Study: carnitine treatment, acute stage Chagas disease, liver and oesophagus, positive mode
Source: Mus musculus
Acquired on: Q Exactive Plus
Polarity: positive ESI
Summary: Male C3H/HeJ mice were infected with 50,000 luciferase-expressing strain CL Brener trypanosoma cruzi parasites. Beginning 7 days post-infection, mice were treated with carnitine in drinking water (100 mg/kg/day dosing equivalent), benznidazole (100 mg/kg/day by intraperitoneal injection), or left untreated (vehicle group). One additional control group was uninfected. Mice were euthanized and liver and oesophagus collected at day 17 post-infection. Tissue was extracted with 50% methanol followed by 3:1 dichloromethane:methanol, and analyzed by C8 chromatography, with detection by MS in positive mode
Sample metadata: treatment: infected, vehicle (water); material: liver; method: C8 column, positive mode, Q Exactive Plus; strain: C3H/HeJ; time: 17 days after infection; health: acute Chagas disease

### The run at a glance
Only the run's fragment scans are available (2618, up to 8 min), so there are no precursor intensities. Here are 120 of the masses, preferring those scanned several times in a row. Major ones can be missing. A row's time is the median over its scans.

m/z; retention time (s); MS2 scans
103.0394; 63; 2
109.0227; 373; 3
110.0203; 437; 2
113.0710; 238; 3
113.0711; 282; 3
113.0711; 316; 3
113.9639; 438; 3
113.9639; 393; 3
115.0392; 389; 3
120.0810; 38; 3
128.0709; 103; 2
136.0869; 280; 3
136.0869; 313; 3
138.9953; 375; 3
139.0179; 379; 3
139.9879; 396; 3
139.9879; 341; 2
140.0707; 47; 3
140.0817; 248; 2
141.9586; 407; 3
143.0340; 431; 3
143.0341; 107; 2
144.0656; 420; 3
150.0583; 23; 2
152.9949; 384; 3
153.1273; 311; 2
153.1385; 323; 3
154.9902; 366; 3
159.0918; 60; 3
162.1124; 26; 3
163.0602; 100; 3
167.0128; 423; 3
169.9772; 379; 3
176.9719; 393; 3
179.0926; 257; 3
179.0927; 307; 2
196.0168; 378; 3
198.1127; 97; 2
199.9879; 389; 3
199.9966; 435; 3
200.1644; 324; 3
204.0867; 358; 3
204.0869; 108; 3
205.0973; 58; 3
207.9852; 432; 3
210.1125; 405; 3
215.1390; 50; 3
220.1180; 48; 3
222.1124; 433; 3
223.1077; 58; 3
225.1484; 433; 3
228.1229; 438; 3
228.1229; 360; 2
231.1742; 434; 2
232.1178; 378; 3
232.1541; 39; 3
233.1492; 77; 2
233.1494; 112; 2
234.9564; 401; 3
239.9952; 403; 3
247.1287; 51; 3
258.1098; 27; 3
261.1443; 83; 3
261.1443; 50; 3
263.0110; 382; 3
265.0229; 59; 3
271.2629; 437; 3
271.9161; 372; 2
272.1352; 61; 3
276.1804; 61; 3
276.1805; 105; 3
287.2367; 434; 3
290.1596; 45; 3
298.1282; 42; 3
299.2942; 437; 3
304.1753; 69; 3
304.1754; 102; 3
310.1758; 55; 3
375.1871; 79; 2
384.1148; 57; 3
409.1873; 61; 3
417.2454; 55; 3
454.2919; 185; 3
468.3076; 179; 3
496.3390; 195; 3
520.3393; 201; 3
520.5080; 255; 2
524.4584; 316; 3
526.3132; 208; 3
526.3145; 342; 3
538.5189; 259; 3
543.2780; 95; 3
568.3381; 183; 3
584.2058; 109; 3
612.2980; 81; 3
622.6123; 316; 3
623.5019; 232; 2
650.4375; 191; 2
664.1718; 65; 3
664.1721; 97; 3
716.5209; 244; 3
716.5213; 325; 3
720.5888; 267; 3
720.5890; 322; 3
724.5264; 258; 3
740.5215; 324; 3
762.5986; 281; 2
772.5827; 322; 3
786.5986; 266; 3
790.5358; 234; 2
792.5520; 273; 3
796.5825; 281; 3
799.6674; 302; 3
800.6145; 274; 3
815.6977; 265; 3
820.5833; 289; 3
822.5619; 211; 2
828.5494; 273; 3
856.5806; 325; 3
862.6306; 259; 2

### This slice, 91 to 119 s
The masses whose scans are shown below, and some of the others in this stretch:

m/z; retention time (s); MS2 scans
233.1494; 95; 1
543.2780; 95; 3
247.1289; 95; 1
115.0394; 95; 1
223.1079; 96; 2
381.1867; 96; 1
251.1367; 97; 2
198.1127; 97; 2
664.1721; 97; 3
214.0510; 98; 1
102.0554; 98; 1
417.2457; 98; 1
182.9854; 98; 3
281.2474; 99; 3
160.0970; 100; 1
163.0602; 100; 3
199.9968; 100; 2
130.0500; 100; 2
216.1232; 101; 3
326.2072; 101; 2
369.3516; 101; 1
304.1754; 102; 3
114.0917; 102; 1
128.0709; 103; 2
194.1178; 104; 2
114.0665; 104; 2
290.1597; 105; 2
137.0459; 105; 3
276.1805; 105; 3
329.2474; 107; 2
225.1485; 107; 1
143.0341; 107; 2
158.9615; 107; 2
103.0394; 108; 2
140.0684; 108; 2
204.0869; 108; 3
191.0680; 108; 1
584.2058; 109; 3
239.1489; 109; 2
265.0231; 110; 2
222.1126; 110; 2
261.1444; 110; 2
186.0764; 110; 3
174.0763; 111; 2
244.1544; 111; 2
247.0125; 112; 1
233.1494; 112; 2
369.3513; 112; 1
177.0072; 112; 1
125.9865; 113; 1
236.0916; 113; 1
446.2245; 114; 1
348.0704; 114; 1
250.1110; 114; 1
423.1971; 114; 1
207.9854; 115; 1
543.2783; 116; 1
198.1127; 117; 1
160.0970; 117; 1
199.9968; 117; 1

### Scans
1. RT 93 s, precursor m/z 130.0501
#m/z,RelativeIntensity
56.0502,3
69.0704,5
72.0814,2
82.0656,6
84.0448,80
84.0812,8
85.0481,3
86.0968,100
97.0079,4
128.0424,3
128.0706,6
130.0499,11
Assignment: Ion formula C5H8NO3+; adduct and structure open. Some main peaks are unassigned, so the spectrum may be mixed.

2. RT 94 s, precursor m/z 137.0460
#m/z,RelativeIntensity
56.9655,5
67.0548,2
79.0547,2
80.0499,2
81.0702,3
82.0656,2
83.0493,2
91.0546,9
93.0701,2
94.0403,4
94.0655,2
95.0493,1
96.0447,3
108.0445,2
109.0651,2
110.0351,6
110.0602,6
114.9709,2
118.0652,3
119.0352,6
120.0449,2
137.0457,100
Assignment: Ion formula probably C5H5N4O+. Possibly formed in the source.

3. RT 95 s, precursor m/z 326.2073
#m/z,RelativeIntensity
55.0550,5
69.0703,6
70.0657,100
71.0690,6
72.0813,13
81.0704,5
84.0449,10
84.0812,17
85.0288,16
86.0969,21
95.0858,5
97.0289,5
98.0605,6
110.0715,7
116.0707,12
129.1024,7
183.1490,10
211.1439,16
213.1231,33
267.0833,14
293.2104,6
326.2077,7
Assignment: [M+H]+ of C16H27N3O4; a weak lead is Ile-Pro-Pro, CCC(C)C(N)C(=O)N1CCCC1C(=O)N1CCCC1C(=O)O or something close to it.
Assigned peaks:
- 55.0550: C4H7+
- 69.0703: C5H9+
- 70.0657: C4H8N+
- 72.0813: C4H10N+
- 81.0704: C6H9+
- 84.0449: C4H6NO+
- 84.0812: C5H10N+
- 85.0288: C4H5O2+
- 86.0969: C5H12N+
- 95.0858: C7H11+
- 97.0289: C5H5O2+
- 98.0605: C5H8NO+
- 110.0715: C5H8N3+
- 116.0707: C5H10NO2+
- 129.1024: C6H13N2O+
- 183.1490: C10H19N2O+
- 211.1439: C11H19N2O2+
- 213.1231: C10H17N2O3+
- 326.2077: C16H28N3O4+ (precursor)

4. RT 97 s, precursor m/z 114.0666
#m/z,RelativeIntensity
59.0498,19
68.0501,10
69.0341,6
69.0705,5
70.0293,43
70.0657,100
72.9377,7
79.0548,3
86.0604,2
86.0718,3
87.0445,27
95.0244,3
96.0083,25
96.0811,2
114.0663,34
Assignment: Ion formula probably C4H8N3O+.

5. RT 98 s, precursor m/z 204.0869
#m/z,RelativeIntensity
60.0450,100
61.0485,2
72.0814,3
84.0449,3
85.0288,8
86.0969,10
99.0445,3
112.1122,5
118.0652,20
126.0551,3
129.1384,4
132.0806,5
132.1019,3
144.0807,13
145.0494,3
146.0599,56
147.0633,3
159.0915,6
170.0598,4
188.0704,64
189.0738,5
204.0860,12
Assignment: Ion formula C8H14NO5+; adduct and structure open. A better scan would help confirm this. Some main peaks are unassigned, so the spectrum may be mixed.

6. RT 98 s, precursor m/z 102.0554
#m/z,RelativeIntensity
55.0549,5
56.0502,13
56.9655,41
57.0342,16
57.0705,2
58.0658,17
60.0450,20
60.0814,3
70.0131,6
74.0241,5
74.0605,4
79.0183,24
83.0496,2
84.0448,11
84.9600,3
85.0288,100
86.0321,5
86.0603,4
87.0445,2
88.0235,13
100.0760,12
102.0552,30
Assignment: C4H8NO2+; most likely C4H7NO2 as [M+H]+. No structure assigned.
Assigned peaks:
- 56.0502: C3H6N+ (loss of CH2O2)
- 57.0342: C3H5O+ (loss of CH3NO)
- 58.0658: C3H8N+ (loss of CO2)
- 60.0450: C2H6NO+ (loss of C2H2O)
- 74.0241: C2H4NO2+ (loss of C2H4)
- 84.0448: C4H6NO+ (loss of H2O)
- 85.0288: C4H5O2+ (loss of NH3)
- 102.0552: C4H8NO2+ (precursor)
Chance of each structure for C4H7NO2 [M+H]+:
- Acetoacetamide, CC(=O)CC(N)=O (0.24)
- other (0.76)

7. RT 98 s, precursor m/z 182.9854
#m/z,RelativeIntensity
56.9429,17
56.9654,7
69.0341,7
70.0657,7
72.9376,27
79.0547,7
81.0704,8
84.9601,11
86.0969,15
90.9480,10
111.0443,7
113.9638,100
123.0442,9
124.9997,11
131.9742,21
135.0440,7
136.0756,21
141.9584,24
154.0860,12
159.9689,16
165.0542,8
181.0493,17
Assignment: Likely iron adduct ion: FeC5H7N2O2+.

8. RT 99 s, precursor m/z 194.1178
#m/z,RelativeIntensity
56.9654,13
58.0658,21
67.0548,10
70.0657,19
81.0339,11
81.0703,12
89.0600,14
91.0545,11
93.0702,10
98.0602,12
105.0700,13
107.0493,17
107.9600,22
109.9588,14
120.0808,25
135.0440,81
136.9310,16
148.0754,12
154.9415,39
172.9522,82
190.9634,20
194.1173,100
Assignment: Ion formula C11H16NO2+; adduct and structure open. A better scan would help confirm this.
Assigned peaks:
- 58.0658: C3H8N+
- 67.0548: C5H7+
- 70.0657: C4H8N+
- 81.0339: C5H5O+
- 81.0703: C6H9+
- 91.0545: C7H7+
- 93.0702: C7H9+
- 98.0602: C5H8NO+ (loss of C6H8O)
- 105.0700: C8H9+ (loss of C3H7NO2)
- 107.0493: C7H7O+ (loss of C4H9NO)
- 120.0808: C8H10N+ (loss of C3H6O2)
- 135.0440: C8H7O2+ (loss of C3H9N)
- 148.0754: C9H10NO+ (loss of C2H6O)
- 194.1173: C11H16NO2+ (precursor)

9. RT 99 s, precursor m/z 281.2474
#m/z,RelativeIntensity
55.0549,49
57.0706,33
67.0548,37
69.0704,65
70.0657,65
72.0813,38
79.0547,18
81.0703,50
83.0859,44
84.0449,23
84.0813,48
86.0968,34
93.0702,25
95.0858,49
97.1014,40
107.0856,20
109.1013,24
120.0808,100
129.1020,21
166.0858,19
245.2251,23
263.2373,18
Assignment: Mass differences fit H2O to 263.2373. Small ions: 109.1013 C8H13+, 107.0856 C8H11+, 97.1014 C7H13+, 95.0858 C7H11+, 93.0702 C7H9+, 83.0859 C6H11+, 81.0703 C6H9+, 79.0547 C6H7+, 72.0813 C4H10N+, 70.0657 C4H8N+, 69.0704 C5H9+, 67.0548 C5H7+, 57.0706 C4H9+, 55.0549 C4H7+. Often a marker: 70.0657 (proline immonium); isomers are possible. No confident formula. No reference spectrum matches.

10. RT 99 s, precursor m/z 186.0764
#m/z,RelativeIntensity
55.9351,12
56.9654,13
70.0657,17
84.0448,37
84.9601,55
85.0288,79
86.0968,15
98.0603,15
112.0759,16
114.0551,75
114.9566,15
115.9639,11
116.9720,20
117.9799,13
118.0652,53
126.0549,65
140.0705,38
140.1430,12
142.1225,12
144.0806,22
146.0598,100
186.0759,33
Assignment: Ion formula C8H12NO4+; adduct and structure open.
Assigned peaks:
- 70.0657: C4H8N+
- 84.0448: C4H6NO+
- 85.0288: C4H5O2+
- 86.0968: C5H12N+ (loss of C3O4)
- 98.0603: C5H8NO+ (loss of C3H4O3)
- 112.0759: C6H10NO+ (loss of C2H2O3)
- 114.0551: C5H8NO2+ (loss of C3H4O2)
- 126.0549: C6H8NO2+ (loss of C2H4O2)
- 140.0705: C7H10NO2+ (loss of CH2O2)
- 186.0759: C8H12NO4+ (precursor)

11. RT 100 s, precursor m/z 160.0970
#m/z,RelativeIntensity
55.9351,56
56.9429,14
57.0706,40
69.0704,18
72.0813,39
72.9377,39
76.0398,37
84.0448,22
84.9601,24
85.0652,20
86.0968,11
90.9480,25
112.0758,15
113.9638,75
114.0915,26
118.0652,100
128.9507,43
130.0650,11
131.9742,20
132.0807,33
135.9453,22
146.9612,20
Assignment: C7H14NO3+; most likely C7H13NO3 as [M+H]+. No structure assigned. Some main peaks are unassigned, so the spectrum may be mixed.

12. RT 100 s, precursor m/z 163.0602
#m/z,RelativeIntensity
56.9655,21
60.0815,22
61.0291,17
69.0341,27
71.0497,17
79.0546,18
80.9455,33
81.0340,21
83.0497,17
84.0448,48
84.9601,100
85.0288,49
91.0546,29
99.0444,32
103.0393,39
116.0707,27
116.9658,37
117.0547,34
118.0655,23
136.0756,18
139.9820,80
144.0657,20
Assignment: Mass differences fit CH2O2 to 117.0547, C2H4O2 to 103.0393, CH2O2 + H2O to 99.0444. Small ions: 117.0547 C5H9O3+, 103.0393 C4H7O3+, 99.0444 C5H7O2+, 85.0288 C4H5O2+, 84.0448 C4H6NO+, 83.0497 C5H7O+, 71.0497 C4H7O+, 69.0341 C4H5O+, 61.0291 C2H5O2+. Often a marker: 85.0288 (the acylcarnitine marker), 84.0448 (glutamate or glutamine fragment); isomers are possible. No confident formula. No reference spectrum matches.

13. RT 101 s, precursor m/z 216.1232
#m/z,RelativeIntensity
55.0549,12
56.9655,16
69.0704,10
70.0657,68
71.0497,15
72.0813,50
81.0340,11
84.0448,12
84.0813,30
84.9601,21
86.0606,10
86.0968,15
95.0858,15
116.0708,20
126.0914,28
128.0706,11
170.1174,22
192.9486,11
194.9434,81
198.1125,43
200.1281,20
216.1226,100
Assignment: Ion formula probably C10H18NO4+.
Assigned peaks:
- 55.0549: C4H7+
- 69.0704: C5H9+
- 70.0657: C4H8N+
- 71.0497: C4H7O+
- 72.0813: C4H10N+
- 81.0340: C5H5O+
- 84.0448: C4H6NO+
- 84.0813: C5H10N+
- 86.0606: C4H8NO+
- 86.0968: C5H12N+
- 95.0858: C7H11+
- 116.0708: C5H10NO2+
- 126.0914: C7H12NO+ (loss of C3H6O3)
- 128.0706: C6H10NO2+ (loss of C4H8O2)
- 170.1174: C9H16NO2+ (loss of CH2O2)
- 198.1125: C10H16NO3+ (loss of H2O)
- 216.1226: C10H18NO4+ (precursor)

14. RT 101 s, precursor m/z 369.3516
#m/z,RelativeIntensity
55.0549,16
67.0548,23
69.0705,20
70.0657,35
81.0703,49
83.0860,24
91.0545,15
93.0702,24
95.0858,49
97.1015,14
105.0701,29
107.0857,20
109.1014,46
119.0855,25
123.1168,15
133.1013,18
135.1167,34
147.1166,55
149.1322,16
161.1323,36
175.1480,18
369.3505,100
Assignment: Small ions: 161.1323 C12H17+, 149.1322 C11H17+, 147.1166 C11H15+, 135.1167 C10H15+, 133.1013 C10H13+, 123.1168 C9H15+, 119.0855 C9H11+, 109.1014 C8H13+, 107.0857 C8H11+, 105.0701 C8H9+, 97.1015 C7H13+, 95.0858 C7H11+, 93.0702 C7H9+, 91.0545 C7H7+, 83.0860 C6H11+, 81.0703 C6H9+, 70.0657 C4H8N+, 69.0705 C5H9+, 67.0548 C5H7+, 55.0549 C4H7+. Often a marker: 91.0545 (benzyl or tropylium), 70.0657 (proline immonium); isomers are possible. No confident formula. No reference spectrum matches.

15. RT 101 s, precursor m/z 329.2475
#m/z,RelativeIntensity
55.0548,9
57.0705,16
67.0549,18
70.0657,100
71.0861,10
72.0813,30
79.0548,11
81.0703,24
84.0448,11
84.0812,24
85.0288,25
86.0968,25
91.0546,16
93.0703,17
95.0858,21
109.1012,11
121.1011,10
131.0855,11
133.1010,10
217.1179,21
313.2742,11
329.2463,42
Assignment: Small ions: 133.1010 C10H13+, 131.0855 C10H11+, 121.1011 C9H13+, 109.1012 C8H13+, 95.0858 C7H11+, 93.0703 C7H9+, 91.0546 C7H7+, 86.0968 C5H12N+, 85.0288 C4H5O2+, 84.0812 C5H10N+, 84.0448 C4H6NO+, 81.0703 C6H9+, 79.0548 C6H7+, 72.0813 C4H10N+, 71.0861 C5H11+, 70.0657 C4H8N+, 67.0549 C5H7+, 57.0705 C4H9+, 55.0548 C4H7+. Often a marker: 91.0546 (benzyl or tropylium), 86.0968 (leucine or isoleucine immonium), 84.0812 (lysine or pipecolate immonium); isomers are possible. No confident formula. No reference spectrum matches.

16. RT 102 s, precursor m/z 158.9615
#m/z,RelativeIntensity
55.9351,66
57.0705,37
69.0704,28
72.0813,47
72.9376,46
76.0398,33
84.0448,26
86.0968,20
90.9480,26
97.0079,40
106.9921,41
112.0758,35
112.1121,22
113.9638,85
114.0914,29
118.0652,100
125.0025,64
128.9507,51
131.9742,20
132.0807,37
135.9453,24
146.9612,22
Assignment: Reads as salt cluster ion.

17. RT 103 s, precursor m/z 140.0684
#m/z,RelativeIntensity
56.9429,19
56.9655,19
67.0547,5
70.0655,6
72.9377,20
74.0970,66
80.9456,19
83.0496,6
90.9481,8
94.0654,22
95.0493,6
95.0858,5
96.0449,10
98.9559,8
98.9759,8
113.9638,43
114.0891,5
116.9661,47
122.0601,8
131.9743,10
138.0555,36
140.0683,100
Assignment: Reads as inorganic or metal-containing ion. A better scan would help confirm this.

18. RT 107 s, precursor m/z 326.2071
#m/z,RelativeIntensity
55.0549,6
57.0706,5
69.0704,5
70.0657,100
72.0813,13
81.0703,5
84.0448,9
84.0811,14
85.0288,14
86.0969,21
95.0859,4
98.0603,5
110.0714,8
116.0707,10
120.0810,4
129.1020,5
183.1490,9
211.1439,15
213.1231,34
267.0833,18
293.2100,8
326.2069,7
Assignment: [M+H]+ of C16H27N3O4; a weak lead is Ile-Pro-Pro, CCC(C)C(N)C(=O)N1CCCC1C(=O)N1CCCC1C(=O)O or something close to it.
Assigned peaks:
- 55.0549: C4H7+
- 57.0706: C4H9+
- 69.0704: C5H9+
- 70.0657: C4H8N+
- 72.0813: C4H10N+
- 81.0703: C6H9+
- 84.0448: C4H6NO+
- 84.0811: C5H10N+
- 85.0288: C4H5O2+
- 86.0969: C5H12N+
- 95.0859: C7H11+
- 98.0603: C5H8NO+
- 110.0714: C5H8N3+
- 116.0707: C5H10NO2+
- 120.0810: C8H10N+
- 129.1020: C6H13N2O+
- 183.1490: C10H19N2O+
- 211.1439: C11H19N2O2+
- 213.1231: C10H17N2O3+
- 326.2069: C16H28N3O4+ (precursor)

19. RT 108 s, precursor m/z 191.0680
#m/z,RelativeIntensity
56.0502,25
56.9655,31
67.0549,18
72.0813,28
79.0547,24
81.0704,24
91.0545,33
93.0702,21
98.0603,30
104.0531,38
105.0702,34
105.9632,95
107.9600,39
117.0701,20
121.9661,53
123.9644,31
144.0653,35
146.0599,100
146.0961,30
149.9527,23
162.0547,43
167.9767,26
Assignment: Small ions: 144.0653 C6H10NO3+, 105.0702 C8H9+, 98.0603 C5H8NO+, 93.0702 C7H9+, 91.0545 C7H7+, 81.0704 C6H9+, 79.0547 C6H7+, 72.0813 C4H10N+, 67.0549 C5H7+, 56.0502 C3H6N+. Often a marker: 91.0545 (benzyl or tropylium); isomers are possible. No confident formula. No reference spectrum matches.

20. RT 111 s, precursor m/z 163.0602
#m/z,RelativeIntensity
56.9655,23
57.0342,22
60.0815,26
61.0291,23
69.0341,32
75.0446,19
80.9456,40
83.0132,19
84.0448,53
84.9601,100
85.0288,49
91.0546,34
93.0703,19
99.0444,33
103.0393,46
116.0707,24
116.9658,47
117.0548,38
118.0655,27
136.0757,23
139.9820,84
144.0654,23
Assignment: Mass differences fit CH2O2 to 117.0548, C2H4O2 to 103.0393, CH2O2 + H2O to 99.0444. Small ions: 117.0548 C5H9O3+, 103.0393 C4H7O3+, 99.0444 C5H7O2+, 93.0703 C7H9+, 85.0288 C4H5O2+, 84.0448 C4H6NO+, 75.0446 C3H7O2+, 69.0341 C4H5O+, 61.0291 C2H5O2+, 57.0342 C3H5O+. Often a marker: 85.0288 (the acylcarnitine marker), 84.0448 (glutamate or glutamine fragment); isomers are possible. No confident formula. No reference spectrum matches.

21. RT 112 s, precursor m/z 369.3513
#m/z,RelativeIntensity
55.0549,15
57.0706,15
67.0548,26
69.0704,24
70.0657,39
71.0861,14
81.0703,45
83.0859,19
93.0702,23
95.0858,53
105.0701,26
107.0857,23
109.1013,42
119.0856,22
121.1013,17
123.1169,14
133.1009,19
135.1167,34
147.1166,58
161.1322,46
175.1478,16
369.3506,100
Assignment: Small ions: 161.1322 C12H17+, 147.1166 C11H15+, 135.1167 C10H15+, 133.1009 C10H13+, 123.1169 C9H15+, 121.1013 C9H13+, 119.0856 C9H11+, 109.1013 C8H13+, 107.0857 C8H11+, 105.0701 C8H9+, 95.0858 C7H11+, 93.0702 C7H9+, 83.0859 C6H11+, 81.0703 C6H9+, 71.0861 C5H11+, 70.0657 C4H8N+, 69.0704 C5H9+, 67.0548 C5H7+, 57.0706 C4H9+, 55.0549 C4H7+. Often a marker: 70.0657 (proline immonium); isomers are possible. No confident formula. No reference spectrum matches.

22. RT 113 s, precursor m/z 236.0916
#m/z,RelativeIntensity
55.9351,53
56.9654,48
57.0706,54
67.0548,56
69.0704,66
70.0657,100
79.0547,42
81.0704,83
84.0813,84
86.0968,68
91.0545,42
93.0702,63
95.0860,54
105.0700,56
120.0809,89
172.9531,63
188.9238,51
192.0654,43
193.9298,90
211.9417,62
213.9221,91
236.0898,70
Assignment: Ion formula probably C12H14NO4+. This spectrum alone may not be enough to confirm it.
Assigned peaks:
- 57.0706: C4H9+
- 67.0548: C5H7+
- 69.0704: C5H9+
- 70.0657: C4H8N+
- 79.0547: C6H7+
- 81.0704: C6H9+
- 84.0813: C5H10N+
- 91.0545: C7H7+
- 93.0702: C7H9+
- 95.0860: C7H11+
- 105.0700: C8H9+
- 120.0809: C8H10N+
- 192.0654: C10H10NO3+ (loss of C2H4O)
- 236.0898: C12H14NO4+ (precursor)

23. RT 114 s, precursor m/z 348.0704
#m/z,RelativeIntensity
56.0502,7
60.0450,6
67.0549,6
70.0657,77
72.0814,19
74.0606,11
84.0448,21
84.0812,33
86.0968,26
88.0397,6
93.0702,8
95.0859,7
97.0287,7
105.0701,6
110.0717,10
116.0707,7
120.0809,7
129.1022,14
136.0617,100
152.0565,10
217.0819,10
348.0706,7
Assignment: [M+H]+ of C10H14N5O7P; best candidate, uncertain: adenosine 5'-monophosphate, Nc1ncnc2c1ncn2C1OC(COP(=O)(O)O)C(O)C1O. Likely class: Purine nucleotides.
Assigned peaks:
- 56.0502: C3H6N+
- 60.0450: C2H6NO+
- 67.0549: C5H7+
- 70.0657: C4H8N+
- 72.0814: C4H10N+
- 74.0606: C3H8NO+
- 84.0448: C4H6NO+
- 84.0812: C5H10N+
- 86.0968: C5H12N+
- 88.0397: C3H6NO2+
- 93.0702: C7H9+
- 95.0859: C7H11+
- 97.0287: C5H5O2+
- 110.0717: C5H8N3+
- 116.0707: C5H10NO2+
- 120.0809: C8H10N+
- 129.1022: C6H13N2O+
- 136.0617: C5H6N5+
- 348.0706: C10H15N5O7P+ (precursor)
Chance of each structure for C10H14N5O7P [M+H]+:
- adenosine 5'-monophosphate, Nc1ncnc2c1ncn2C1OC(COP(=O)(O)O)C(O)C1O (0.61)
- 2'-Adenylic acid, Nc1ncnc2c1ncn2C1OC(CO)C(O)C1OP(=O)(O)O (0.03)
- other (0.36)

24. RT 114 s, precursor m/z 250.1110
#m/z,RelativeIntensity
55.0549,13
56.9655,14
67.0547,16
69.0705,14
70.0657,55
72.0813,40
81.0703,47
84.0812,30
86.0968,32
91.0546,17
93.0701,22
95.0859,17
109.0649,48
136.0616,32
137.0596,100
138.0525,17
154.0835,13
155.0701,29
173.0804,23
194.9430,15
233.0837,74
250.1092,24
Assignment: Ion formula probably C11H16N5S+. This spectrum alone may not be enough to confirm it.
Assigned peaks:
- 55.0549: C4H7+
- 67.0547: C5H7+
- 69.0705: C5H9+
- 70.0657: C4H8N+
- 72.0813: C4H10N+
- 81.0703: C6H9+
- 84.0812: C5H10N+
- 86.0968: C5H12N+
- 91.0546: C7H7+
- 93.0701: C7H9+
- 95.0859: C7H11+
- 136.0616: C5H6N5+
Chance of each structure for C11H15N5S [M+H]+:
- N-(3-methylbut-2-enyl)-2-methylsulfanyl-7H-purin-6-amine, CSc1nc(NCC=C(C)C)c2[nH]cnc2n1 (0.18)
- other (0.82)

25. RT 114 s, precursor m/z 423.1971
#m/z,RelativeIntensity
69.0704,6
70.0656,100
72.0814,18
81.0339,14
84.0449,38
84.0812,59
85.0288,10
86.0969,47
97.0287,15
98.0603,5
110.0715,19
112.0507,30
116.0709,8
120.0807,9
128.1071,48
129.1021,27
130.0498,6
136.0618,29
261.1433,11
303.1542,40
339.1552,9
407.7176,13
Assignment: Small ions: 130.0498 C5H8NO3+, 120.0807 C8H10N+, 116.0709 C5H10NO2+, 97.0287 C5H5O2+, 86.0969 C5H12N+, 85.0288 C4H5O2+, 84.0812 C5H10N+, 84.0449 C4H6NO+, 81.0339 C5H5O+, 72.0814 C4H10N+, 70.0656 C4H8N+, 69.0704 C5H9+. Often a marker: 86.0969 (leucine or isoleucine immonium), 84.0812 (lysine or pipecolate immonium), 84.0449 (glutamate or glutamine fragment); isomers are possible. No confident formula. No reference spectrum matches.

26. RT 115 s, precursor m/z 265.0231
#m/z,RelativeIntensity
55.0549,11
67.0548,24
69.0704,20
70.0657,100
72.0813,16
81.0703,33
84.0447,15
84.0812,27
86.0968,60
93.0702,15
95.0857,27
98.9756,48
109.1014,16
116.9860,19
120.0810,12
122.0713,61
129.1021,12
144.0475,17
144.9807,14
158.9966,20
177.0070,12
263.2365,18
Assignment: Small ions: 84.0812 C5H10N+, 84.0447 C4H6NO+, 70.0657 C4H8N+, 55.0549 C4H7+. Often a marker: 84.0812 (lysine or pipecolate immonium), 70.0657 (proline immonium); isomers are possible. No confident formula. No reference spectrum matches.

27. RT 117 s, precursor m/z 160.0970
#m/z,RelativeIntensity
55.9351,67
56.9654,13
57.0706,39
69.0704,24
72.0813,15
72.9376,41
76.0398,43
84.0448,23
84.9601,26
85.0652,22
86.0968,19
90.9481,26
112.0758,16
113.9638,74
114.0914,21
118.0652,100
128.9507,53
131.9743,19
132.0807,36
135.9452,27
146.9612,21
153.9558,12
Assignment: C7H14NO3+; most likely C7H13NO3 as [M+H]+. No structure assigned. Some main peaks are unassigned, so the spectrum may be mixed.

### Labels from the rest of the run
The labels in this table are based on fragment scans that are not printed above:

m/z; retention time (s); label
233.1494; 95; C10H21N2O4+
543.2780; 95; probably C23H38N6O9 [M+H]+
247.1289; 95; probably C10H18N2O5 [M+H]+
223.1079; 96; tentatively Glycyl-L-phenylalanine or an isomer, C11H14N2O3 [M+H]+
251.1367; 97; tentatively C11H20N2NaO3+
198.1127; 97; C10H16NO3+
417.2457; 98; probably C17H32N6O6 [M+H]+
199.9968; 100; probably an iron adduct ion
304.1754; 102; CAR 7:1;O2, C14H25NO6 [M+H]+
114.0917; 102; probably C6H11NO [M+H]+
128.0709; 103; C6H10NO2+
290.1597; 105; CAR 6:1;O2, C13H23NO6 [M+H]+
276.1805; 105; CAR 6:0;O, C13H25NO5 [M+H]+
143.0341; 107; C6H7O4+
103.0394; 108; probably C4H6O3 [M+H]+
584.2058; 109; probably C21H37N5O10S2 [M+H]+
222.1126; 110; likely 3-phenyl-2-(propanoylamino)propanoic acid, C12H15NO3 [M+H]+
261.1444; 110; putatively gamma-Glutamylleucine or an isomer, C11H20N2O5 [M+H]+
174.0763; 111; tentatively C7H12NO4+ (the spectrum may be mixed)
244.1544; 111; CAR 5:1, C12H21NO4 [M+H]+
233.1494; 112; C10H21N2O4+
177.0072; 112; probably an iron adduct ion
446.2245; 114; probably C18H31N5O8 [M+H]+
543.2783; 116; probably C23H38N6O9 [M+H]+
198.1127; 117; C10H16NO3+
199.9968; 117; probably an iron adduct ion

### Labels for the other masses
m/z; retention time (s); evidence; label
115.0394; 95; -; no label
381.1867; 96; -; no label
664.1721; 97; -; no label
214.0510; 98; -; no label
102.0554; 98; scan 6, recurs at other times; probably C4H7NO2 [M+H]+ (perhaps background, or a peak's tail)
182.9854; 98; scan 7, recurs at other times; probably an iron adduct ion (perhaps background, or a peak's tail)
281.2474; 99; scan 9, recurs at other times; no label (perhaps background, or a peak's tail)
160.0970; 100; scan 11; probably C7H13NO3 [M+H]+ (the spectrum may be mixed)
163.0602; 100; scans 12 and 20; no label
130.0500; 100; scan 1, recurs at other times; probably C5H8NO3+ (the spectrum may be mixed) (perhaps background, or a peak's tail)
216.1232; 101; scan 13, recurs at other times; tentatively C10H18NO4+ (perhaps background, or a peak's tail)
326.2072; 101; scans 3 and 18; tentatively Ile-Pro-Pro or an isomer, C16H27N3O4 [M+H]+
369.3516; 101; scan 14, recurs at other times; no label (perhaps background, or a peak's tail)
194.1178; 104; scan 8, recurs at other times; probably C11H16NO2+ (perhaps background, or a peak's tail)
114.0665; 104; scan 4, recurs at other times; tentatively C4H8N3O+ (perhaps background, or a peak's tail)
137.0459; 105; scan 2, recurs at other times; tentatively C5H5N4O+ (perhaps background, or a peak's tail)
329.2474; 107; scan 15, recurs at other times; no label (perhaps background, or a peak's tail)
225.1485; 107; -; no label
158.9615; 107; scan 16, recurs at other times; probably a salt cluster ion (perhaps background, or a peak's tail)
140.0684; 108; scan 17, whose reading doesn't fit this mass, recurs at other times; no label (perhaps background, or a peak's tail)
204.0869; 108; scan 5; probably C8H14NO5+ (the spectrum may be mixed)
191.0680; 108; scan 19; no label
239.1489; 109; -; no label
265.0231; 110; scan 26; no label
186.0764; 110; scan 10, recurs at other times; C8H12NO4+ (perhaps background, or a peak's tail)
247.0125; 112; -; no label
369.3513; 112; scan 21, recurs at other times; no label (perhaps background, or a peak's tail)
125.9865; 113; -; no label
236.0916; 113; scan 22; tentatively C12H14NO4+
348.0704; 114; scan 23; tentatively adenosine 5'-monophosphate, C10H14N5O7P [M+H]+
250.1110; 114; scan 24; tentatively C11H16N5S+
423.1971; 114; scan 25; no label
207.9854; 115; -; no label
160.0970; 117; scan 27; probably C7H13NO3 [M+H]+ (the spectrum may be mixed)